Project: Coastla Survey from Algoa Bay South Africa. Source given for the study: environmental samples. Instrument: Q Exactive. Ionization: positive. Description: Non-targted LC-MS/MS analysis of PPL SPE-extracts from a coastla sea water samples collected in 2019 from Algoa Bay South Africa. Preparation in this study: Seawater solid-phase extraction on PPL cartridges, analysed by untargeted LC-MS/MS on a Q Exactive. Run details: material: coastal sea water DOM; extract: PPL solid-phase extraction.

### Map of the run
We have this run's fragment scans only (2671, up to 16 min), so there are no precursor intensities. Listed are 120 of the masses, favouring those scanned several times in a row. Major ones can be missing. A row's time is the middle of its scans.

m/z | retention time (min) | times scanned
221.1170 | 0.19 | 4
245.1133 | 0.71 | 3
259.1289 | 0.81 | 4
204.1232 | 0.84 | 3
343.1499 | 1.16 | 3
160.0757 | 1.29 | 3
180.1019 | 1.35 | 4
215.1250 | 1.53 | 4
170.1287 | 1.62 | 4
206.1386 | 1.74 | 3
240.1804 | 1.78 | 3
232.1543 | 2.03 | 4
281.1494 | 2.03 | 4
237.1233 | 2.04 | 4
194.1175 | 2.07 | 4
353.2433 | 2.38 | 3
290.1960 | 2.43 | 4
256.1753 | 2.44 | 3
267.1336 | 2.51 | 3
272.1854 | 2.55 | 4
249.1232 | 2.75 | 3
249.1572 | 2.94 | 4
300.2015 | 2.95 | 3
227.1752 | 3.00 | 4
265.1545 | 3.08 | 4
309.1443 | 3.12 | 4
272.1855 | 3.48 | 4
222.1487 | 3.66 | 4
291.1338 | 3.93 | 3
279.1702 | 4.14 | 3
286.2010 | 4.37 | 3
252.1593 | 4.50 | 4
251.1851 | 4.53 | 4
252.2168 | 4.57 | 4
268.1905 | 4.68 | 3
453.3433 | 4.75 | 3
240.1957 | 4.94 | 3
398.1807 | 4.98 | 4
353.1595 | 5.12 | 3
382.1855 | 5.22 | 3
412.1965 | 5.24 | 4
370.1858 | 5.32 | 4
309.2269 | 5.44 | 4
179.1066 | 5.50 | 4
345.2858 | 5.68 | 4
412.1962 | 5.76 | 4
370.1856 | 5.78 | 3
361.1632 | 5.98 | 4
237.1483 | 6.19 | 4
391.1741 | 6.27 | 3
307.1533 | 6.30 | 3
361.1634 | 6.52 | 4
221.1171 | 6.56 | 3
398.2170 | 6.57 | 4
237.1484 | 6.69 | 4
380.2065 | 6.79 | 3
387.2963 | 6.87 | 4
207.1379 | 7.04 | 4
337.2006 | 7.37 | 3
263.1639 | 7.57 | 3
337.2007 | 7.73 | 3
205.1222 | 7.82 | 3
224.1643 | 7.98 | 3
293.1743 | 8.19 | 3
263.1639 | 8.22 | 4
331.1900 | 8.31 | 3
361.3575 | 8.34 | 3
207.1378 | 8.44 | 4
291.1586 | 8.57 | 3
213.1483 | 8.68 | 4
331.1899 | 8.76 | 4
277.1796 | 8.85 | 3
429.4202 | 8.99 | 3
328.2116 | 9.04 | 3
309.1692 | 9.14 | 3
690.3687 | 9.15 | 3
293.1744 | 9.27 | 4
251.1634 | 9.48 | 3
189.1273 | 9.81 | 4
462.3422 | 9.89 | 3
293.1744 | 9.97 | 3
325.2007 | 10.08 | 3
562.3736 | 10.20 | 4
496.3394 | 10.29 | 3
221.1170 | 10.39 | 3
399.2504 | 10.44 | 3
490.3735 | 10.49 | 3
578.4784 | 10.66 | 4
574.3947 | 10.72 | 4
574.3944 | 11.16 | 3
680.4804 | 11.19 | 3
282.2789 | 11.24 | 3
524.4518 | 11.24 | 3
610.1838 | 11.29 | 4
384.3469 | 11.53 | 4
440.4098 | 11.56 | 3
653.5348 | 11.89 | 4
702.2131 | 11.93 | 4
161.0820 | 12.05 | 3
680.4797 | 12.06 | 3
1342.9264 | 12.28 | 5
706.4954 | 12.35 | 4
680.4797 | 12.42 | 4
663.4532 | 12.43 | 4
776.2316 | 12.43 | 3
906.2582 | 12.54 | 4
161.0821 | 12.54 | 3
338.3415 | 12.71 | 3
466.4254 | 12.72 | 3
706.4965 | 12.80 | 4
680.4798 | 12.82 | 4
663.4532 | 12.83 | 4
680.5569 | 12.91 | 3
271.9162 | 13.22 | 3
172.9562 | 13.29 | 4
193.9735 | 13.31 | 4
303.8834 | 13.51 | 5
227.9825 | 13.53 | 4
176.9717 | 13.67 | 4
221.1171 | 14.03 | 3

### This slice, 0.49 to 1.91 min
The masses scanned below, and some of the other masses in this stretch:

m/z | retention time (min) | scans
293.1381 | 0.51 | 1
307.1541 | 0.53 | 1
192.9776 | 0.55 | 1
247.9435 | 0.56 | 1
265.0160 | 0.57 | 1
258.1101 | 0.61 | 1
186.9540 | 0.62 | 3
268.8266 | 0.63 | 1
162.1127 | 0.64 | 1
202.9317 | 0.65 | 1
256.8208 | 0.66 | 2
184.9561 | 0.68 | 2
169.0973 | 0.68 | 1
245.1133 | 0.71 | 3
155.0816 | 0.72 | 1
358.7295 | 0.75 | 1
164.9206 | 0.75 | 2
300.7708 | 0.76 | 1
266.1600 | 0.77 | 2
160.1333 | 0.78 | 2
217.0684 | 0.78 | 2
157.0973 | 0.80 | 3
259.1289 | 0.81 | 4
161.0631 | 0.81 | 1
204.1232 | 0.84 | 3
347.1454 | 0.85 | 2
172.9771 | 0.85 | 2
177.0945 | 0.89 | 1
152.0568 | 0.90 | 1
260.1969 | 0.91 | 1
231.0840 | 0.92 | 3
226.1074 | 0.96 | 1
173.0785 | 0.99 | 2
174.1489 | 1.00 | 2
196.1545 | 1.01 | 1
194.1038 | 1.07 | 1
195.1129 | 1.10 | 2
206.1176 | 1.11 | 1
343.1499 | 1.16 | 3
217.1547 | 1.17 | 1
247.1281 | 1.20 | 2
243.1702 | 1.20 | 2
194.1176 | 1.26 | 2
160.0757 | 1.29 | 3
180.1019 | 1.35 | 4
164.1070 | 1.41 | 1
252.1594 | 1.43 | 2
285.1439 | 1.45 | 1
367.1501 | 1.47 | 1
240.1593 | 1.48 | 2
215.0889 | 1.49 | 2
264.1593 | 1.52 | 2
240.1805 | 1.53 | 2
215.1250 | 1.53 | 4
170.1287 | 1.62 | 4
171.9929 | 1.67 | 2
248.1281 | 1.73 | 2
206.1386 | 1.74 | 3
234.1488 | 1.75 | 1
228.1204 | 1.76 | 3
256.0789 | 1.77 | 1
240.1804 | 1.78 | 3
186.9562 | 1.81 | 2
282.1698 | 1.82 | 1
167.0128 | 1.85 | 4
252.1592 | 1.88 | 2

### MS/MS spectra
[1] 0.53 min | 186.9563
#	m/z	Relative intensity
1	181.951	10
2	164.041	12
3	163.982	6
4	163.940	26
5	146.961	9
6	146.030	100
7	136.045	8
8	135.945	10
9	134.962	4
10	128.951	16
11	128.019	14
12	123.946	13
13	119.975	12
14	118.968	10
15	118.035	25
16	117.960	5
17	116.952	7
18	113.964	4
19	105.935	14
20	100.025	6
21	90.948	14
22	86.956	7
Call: Reads as inorganic or metal-containing ion.

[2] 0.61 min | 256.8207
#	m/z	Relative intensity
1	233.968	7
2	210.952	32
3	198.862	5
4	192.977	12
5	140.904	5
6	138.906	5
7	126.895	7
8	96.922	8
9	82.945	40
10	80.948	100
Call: Reads as inorganic or metal-containing ion.

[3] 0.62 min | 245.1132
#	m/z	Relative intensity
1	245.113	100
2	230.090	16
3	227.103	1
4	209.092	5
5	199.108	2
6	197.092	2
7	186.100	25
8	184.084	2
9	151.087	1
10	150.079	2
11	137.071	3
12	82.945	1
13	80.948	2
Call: Likely Palythine, COC1=C(NCC(=O)O)CC(O)(CO)CC1=N (C10H16N2O5, [M+H]+). Likely class: Carboxylic acids and derivatives.
Possible structures for C10H16N2O5 [M+H]+ (probability):
- 0.79 Palythine, COC1=C(NCC(=O)O)CC(O)(CO)CC1=N
- 0.21 none of these
Peaks:
- m/z 137.071 C7H9N2O+
- m/z 151.087 C8H11N2O+ loss of C2H6O4
- m/z 197.092 C9H13N2O3+ loss of CH4O2
- m/z 199.108 C9H15N2O3+ loss of CH2O2
- m/z 209.092 C10H13N2O3+ loss of 2 H2O
- m/z 227.103 C10H15N2O4+ loss of H2O
- m/z 230.090 C9H14N2O5+•
- m/z 245.113 C10H17N2O5+ (precursor)

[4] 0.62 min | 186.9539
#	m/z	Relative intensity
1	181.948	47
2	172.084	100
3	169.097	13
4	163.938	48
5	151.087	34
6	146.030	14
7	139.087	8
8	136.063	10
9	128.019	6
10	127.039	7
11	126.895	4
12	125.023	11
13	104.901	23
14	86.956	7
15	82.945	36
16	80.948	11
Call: Reads as inorganic or metal-containing ion. This scan alone may not settle the call.

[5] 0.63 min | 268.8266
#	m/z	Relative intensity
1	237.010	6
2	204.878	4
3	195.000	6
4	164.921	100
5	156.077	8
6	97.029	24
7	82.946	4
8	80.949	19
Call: No formula scored well. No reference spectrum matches.

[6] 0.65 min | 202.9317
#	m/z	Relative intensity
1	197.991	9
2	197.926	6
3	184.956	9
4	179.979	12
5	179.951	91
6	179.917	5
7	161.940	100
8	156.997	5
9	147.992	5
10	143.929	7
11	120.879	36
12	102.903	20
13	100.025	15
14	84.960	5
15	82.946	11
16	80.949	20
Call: Reads as inorganic or metal-containing ion.

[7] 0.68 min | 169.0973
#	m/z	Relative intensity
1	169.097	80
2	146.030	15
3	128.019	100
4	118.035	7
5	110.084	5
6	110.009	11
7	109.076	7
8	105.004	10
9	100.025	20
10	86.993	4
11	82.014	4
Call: Tentative composition C8H13N2O2+. Some main peaks are unassigned, so the spectrum may be mixed.

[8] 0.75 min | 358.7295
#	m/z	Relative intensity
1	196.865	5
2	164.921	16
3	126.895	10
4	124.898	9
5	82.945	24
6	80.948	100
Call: Reads as inorganic or metal-containing ion.

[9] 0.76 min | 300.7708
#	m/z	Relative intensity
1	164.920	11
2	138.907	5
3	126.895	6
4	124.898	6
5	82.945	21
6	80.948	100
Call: Reads as inorganic or metal-containing ion.

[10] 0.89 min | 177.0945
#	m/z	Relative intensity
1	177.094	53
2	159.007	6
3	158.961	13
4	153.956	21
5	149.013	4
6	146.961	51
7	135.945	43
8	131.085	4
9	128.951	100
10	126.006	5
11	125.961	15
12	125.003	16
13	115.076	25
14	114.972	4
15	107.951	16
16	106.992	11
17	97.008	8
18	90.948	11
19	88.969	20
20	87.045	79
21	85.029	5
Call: Low-mass fragments fit 115.076 C6H11O2+, 87.045 C4H7O2+. No formula scored well. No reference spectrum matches.

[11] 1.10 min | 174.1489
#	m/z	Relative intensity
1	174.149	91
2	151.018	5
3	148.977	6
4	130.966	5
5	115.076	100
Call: The ion is C9H20NO2+.
Possible structures for C9H20NO2 [M]+ (probability):
- 0.16 [(2R)-2-hydroxy-4-oxohexyl]-trimethylazanium, CCC(=O)CC(O)C[N+](C)(C)C
- 0.05 Butyrylcholine, CCCC(=O)OCC[N+](C)(C)C
- 0.79 none of these
Peaks:
- m/z 115.076 C6H11O2+ loss of C3H9N
- m/z 174.149 C9H20NO2+ (precursor)

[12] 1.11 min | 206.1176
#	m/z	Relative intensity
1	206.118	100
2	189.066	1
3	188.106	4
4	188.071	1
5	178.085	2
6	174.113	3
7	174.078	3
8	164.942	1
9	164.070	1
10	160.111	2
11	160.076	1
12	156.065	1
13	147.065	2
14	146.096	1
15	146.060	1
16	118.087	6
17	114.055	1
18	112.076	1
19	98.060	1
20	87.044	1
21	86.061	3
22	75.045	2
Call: The ion is C12H16NO2+.
Peaks:
- m/z 75.045 C3H7O2+
- m/z 86.061 C4H8NO+
- m/z 87.044 C4H7O2+
- m/z 98.060 C5H8NO+
- m/z 112.076 C6H10NO+ loss of C6H6O
- m/z 114.055 C5H8NO2+ loss of C7H8
- m/z 118.087 C5H12NO2+ loss of C7H4
- m/z 146.060 C9H8NO+ loss of C3H8O
- m/z 146.096 C10H12N+ loss of C2H4O2
- m/z 160.076 C10H10NO+ loss of C2H6O
- m/z 164.070 C9H10NO2+ loss of C3H6
- m/z 206.118 C12H16NO2+ (precursor)

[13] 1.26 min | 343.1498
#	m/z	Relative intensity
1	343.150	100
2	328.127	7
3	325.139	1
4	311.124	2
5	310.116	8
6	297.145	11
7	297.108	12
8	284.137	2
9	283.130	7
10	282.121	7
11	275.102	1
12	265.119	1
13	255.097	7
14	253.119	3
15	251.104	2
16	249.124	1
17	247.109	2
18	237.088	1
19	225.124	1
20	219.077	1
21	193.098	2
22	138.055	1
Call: C15H23N2O7+; most likely C15H22N2O7 as [M+H]+. No structure assigned. Likely class: Carboxylic acids and derivatives.
Peaks:
- m/z 138.055 C7H8NO2+
- m/z 193.098 C10H13N2O2+
- m/z 225.124 C11H17N2O3+
- m/z 237.088 C11H13N2O4+
- m/z 249.124 C13H17N2O3+ loss of C2H6O4
- m/z 251.104 C12H15N2O4+ loss of C3H8O3
- m/z 253.119 C12H17N2O4+ loss of C3H6O3
- m/z 255.097 C11H15N2O5+ loss of C4H8O2
- m/z 265.119 C13H17N2O4+ loss of C2H6O3
- m/z 282.121 C13H18N2O5+•
- m/z 283.130 C13H19N2O5+ loss of C2H4O2
- m/z 284.137 C13H20N2O5+•
- m/z 297.108 C13H17N2O6+ loss of C2H6O
- m/z 297.145 C14H21N2O5+ loss of CH2O2
- m/z 310.116 C14H18N2O6+•
- m/z 311.124 C14H19N2O6+ loss of CH4O
- m/z 325.139 C15H21N2O6+ loss of H2O
- m/z 328.127 C14H20N2O7+•
- m/z 343.150 C15H23N2O7+ (precursor)

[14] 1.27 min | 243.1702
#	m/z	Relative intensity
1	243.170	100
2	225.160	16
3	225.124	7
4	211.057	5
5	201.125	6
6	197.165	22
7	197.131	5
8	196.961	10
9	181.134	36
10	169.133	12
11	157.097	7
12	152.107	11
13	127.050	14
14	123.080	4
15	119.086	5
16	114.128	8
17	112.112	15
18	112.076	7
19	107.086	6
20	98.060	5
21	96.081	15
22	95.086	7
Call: The ion is C12H23N2O3+.
Peaks:
- m/z 95.086 C7H11+
- m/z 96.081 C6H10N+
- m/z 98.060 C5H8NO+
- m/z 107.086 C8H11+
- m/z 112.076 C6H10NO+
- m/z 112.112 C7H14N+
- m/z 114.128 C7H16N+
- m/z 119.086 C9H11+
- m/z 123.080 C8H11O+
- m/z 127.050 C5H7N2O2+
- m/z 152.107 C9H14NO+ loss of C3H9NO2
- m/z 157.097 C7H13N2O2+ loss of C5H10O
- m/z 169.133 C9H17N2O+ loss of C3H6O2
- m/z 181.134 C10H17N2O+ loss of C2H6O2
- m/z 197.165 C11H21N2O+ loss of CH2O2
- m/z 201.125 C9H17N2O3+ loss of C3H6
- m/z 225.160 C12H21N2O2+ loss of H2O
- m/z 243.170 C12H23N2O3+ (precursor)

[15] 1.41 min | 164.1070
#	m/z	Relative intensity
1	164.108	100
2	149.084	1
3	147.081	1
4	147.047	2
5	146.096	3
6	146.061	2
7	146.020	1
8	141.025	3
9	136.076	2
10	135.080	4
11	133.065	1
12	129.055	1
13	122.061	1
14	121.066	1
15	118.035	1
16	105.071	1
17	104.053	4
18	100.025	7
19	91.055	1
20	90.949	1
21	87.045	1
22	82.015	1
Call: C10H14NO+; most likely C10H13NO as [M+H]+. No structure assigned.

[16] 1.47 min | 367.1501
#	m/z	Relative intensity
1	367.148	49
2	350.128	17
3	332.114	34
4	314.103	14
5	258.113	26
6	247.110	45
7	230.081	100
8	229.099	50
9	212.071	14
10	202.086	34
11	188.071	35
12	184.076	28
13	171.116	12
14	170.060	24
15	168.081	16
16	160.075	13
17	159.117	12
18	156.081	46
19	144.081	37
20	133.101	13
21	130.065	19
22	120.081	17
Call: [M+H]+ of C17H22N2O7; probably 1-beta-D-Glucopyranosyl-L-tryptophan, NC(Cc1cn(C2OC(CO)C(O)C(O)C2O)c2ccccc12)C(=O)O or a near isomer.
Peaks:
- m/z 120.081 C8H10N+
- m/z 130.065 C9H8N+
- m/z 144.081 C10H10N+
- m/z 156.081 C11H10N+
- m/z 159.117 C12H15+
- m/z 160.075 C10H10NO+
- m/z 168.081 C12H10N+
- m/z 170.060 C11H8NO+
- m/z 184.076 C12H10NO+
- m/z 188.071 C11H10NO2+
- m/z 230.081 C13H12NO3+
- m/z 258.113 C15H16NO3+
- m/z 314.103 C17H16NO5+ loss of 2 H2O + NH3
- m/z 332.114 C17H18NO6+ loss of H2O + NH3
- m/z 367.148 C17H23N2O7+ (precursor)

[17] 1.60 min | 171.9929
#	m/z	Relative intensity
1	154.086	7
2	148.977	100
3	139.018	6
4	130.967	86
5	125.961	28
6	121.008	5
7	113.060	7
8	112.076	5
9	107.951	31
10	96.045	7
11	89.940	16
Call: Reads as inorganic or metal-containing ion.

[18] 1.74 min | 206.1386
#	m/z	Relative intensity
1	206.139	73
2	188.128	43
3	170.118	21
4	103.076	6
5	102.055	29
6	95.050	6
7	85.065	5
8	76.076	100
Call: Neutral formula C9H19NO4 ([M+H]+); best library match Dexpanthenol, SMILES CC(C)(CO)C(O)C(=O)NCCCO. (Lipids and lipid-like molecules / Fatty Acyls).
Peaks:
- m/z 76.076 C3H10NO+
- m/z 85.065 C5H9O+
- m/z 95.050 C6H7O+
- m/z 102.055 C4H8NO2+ (*C(=O)NCCCO)
- m/z 103.076 C5H11O2+ (*C(O)C(C)(C)CO)
- m/z 170.118 C9H16NO2+ loss of 2 H2O
- m/z 188.128 C9H18NO3+ loss of H2O
- m/z 206.139 C9H20NO4+ (precursor)

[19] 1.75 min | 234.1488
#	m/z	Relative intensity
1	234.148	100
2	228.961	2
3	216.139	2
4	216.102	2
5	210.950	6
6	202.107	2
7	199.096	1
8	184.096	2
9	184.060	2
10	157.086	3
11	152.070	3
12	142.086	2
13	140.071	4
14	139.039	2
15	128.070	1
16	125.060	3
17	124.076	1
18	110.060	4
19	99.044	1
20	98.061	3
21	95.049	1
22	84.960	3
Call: The ion is C14H20NO2+.
Peaks:
- m/z 95.049 C6H7O+
- m/z 98.061 C5H8NO+
- m/z 99.044 C5H7O2+
- m/z 110.060 C6H8NO+
- m/z 124.076 C7H10NO+
- m/z 125.060 C7H9O2+
- m/z 128.070 C6H10NO2+
- m/z 140.071 C7H10NO2+ loss of C7H10
- m/z 142.086 C7H12NO2+ loss of C7H8
- m/z 152.070 C8H10NO2+ loss of C6H10
- m/z 216.139 C14H18NO+ loss of H2O
- m/z 234.148 C14H20NO2+ (precursor)

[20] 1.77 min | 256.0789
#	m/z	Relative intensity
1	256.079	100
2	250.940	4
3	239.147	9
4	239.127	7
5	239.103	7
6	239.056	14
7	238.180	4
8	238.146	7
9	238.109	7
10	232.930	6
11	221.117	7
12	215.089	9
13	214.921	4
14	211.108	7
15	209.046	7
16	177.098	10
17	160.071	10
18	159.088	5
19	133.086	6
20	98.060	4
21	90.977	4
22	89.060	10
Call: Tentative composition C9H15NNaO6+. Another ion of the same compound would help confirm this.

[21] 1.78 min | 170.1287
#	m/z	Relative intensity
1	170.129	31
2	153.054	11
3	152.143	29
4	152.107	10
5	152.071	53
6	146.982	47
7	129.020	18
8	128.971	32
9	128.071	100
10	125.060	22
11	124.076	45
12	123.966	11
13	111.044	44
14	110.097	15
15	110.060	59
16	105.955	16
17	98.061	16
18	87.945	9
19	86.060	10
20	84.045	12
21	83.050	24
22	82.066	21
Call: Low-mass fragments fit 124.076 C7H10NO+, 110.097 C7H12N+, 110.060 C6H8NO+, 98.061 C5H8NO+, 86.060 C4H8NO+, 84.045 C4H6NO+, 83.050 C5H7O+, 82.066 C5H8N+. No formula scored well. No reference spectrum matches.

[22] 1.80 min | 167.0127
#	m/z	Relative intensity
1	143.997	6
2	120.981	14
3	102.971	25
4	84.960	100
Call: Reads as inorganic or metal-containing ion.

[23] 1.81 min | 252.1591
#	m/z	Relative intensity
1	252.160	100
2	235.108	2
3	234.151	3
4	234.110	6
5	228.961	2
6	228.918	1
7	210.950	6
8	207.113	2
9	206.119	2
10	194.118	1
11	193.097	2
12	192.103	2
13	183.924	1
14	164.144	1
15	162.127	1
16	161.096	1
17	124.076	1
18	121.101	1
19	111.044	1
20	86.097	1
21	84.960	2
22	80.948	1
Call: C14H22NO3+; most likely C14H21NO3 as [M+H]+. No structure assigned.

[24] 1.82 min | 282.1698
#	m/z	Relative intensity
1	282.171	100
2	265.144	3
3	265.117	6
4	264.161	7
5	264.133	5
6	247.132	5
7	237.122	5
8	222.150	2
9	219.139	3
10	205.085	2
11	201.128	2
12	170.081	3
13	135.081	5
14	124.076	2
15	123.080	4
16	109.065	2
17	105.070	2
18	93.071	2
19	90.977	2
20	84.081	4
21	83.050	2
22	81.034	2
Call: The ion is C15H24NO4+.
Possible structures (probability):
- 0.44 Cycloheximide, CC1CC(C)C(=O)C(C(O)CC2CC(=O)NC(=O)C2)C1 as [M+H]+
- 0.06 11-azaartemisinin, CC1CCC2C(C)C(O)=NC3OC4(C)CCC1C32OO4 as [M+H]+
- 0.03 O=CCCCC=C(C=O)CCC=C(C=O)CCC=O as [M+NH4]+
- 0.47 none of these
Peaks:
- m/z 81.034 C5H5O+
- m/z 83.050 C5H7O+
- m/z 84.081 C5H10N+
- m/z 93.071 C7H9+
- m/z 105.070 C8H9+
- m/z 109.065 C7H9O+
- m/z 123.080 C8H11O+
- m/z 124.076 C7H10NO+
- m/z 135.081 C9H11O+
- m/z 170.081 C8H12NO3+
- m/z 201.128 C14H17O+
- m/z 219.139 C14H19O2+ loss of CH5NO2
- m/z 222.150 C13H20NO2+ loss of C2H4O2
- m/z 264.161 C15H22NO3+ loss of H2O
- m/z 265.144 C15H21O4+ loss of NH3
- m/z 282.171 C15H24NO4+ (precursor)

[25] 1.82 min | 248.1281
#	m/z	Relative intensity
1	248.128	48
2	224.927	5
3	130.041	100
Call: The ion is C14H18NO3+.
Peaks:
- m/z 130.041 C9H6O+•
- m/z 248.128 C14H18NO3+ (precursor)

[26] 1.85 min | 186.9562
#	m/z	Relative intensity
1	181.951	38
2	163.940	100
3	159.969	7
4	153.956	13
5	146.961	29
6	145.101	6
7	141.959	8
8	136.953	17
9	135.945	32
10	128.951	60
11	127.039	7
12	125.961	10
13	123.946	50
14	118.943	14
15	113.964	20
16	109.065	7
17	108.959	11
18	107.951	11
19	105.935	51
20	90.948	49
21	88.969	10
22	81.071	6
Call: Reads as inorganic or metal-containing ion.

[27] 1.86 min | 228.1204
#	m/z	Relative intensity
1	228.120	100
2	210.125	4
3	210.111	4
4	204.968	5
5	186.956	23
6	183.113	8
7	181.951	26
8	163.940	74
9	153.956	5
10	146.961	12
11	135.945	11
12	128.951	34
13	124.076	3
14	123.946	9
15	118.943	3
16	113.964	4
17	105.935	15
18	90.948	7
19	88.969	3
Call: Appears at about the same time as scan 18, and the two masses fit one molecule, C9H19NO4, as [M+H]+ there and [M+Na]+ here. That would make the ion C9H19NNaO4+.

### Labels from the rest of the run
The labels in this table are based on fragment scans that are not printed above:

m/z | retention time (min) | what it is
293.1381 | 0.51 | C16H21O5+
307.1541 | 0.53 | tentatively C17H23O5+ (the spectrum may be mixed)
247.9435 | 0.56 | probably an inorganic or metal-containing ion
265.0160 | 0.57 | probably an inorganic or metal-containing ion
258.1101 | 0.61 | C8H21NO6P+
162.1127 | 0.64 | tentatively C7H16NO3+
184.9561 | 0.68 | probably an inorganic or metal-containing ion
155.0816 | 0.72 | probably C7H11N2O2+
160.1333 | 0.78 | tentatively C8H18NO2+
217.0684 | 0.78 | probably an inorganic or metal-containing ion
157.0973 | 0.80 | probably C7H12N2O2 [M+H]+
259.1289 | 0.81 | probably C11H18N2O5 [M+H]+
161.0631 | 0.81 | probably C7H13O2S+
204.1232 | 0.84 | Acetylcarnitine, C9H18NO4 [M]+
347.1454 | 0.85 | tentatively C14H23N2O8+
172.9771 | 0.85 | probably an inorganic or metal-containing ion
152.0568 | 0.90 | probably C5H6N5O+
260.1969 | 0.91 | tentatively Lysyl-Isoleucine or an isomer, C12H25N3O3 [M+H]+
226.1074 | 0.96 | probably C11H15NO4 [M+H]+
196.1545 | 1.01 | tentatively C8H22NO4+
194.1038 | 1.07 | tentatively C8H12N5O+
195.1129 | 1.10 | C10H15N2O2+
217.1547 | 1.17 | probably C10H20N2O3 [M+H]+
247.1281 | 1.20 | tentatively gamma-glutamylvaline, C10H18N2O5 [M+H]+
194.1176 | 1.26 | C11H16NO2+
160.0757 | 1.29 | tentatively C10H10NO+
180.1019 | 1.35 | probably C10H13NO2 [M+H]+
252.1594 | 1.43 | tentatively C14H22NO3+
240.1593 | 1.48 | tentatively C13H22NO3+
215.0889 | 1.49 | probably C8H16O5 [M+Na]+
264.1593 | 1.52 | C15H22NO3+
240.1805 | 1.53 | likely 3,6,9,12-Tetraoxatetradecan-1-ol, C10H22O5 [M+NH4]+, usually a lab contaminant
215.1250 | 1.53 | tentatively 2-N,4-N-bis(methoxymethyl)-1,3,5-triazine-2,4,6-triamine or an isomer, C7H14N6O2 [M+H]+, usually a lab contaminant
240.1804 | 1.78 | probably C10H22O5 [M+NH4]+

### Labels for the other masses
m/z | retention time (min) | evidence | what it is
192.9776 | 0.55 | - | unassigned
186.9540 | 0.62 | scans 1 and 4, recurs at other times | probably an inorganic or metal-containing ion (perhaps background, or a peak's tail)
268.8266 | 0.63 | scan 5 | unassigned
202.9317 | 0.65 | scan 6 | probably an inorganic or metal-containing ion
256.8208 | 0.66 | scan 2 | probably an inorganic or metal-containing ion
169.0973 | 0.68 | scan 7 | tentatively C8H13N2O2+ (the spectrum may be mixed)
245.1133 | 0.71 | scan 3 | likely Palythine, C10H16N2O5 [M+H]+
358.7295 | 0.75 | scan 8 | probably an inorganic or metal-containing ion
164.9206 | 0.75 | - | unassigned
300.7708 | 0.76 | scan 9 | probably an inorganic or metal-containing ion
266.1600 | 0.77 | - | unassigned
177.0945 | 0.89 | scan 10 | unassigned
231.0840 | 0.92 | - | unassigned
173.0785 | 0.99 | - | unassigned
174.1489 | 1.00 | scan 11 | C9H20NO2+
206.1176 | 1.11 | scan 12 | C12H16NO2+
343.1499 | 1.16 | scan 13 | probably C15H22N2O7 [M+H]+
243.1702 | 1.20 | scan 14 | C12H23N2O3+
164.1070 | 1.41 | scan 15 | probably C10H13NO [M+H]+
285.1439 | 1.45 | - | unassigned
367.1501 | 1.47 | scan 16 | likely 1-beta-D-Glucopyranosyl-L-tryptophan or an isomer, C17H22N2O7 [M+H]+
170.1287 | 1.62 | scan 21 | unassigned
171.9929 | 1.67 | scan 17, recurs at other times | probably an inorganic or metal-containing ion (perhaps background, or a peak's tail)
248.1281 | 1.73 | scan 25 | C14H18NO3+
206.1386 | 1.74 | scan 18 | putatively Dexpanthenol, C9H19NO4 [M+H]+
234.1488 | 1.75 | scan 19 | C14H20NO2+
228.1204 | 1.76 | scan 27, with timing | probably [M+Na]+ of the molecule that gives 206.1386 (putatively Dexpanthenol)
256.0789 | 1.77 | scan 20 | tentatively C9H15NNaO6+
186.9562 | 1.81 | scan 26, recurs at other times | probably an inorganic or metal-containing ion (perhaps background, or a peak's tail)
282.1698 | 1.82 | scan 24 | C15H24NO4+
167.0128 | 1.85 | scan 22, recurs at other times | probably an inorganic or metal-containing ion (perhaps background, or a peak's tail)
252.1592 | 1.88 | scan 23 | probably C14H21NO3 [M+H]+

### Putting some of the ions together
- At 1.74 min, 2 masses probably come from one molecule, putatively Dexpanthenol (C9H19NO4): 206.1386 [M+H]+ and 228.1204 [M+Na]+.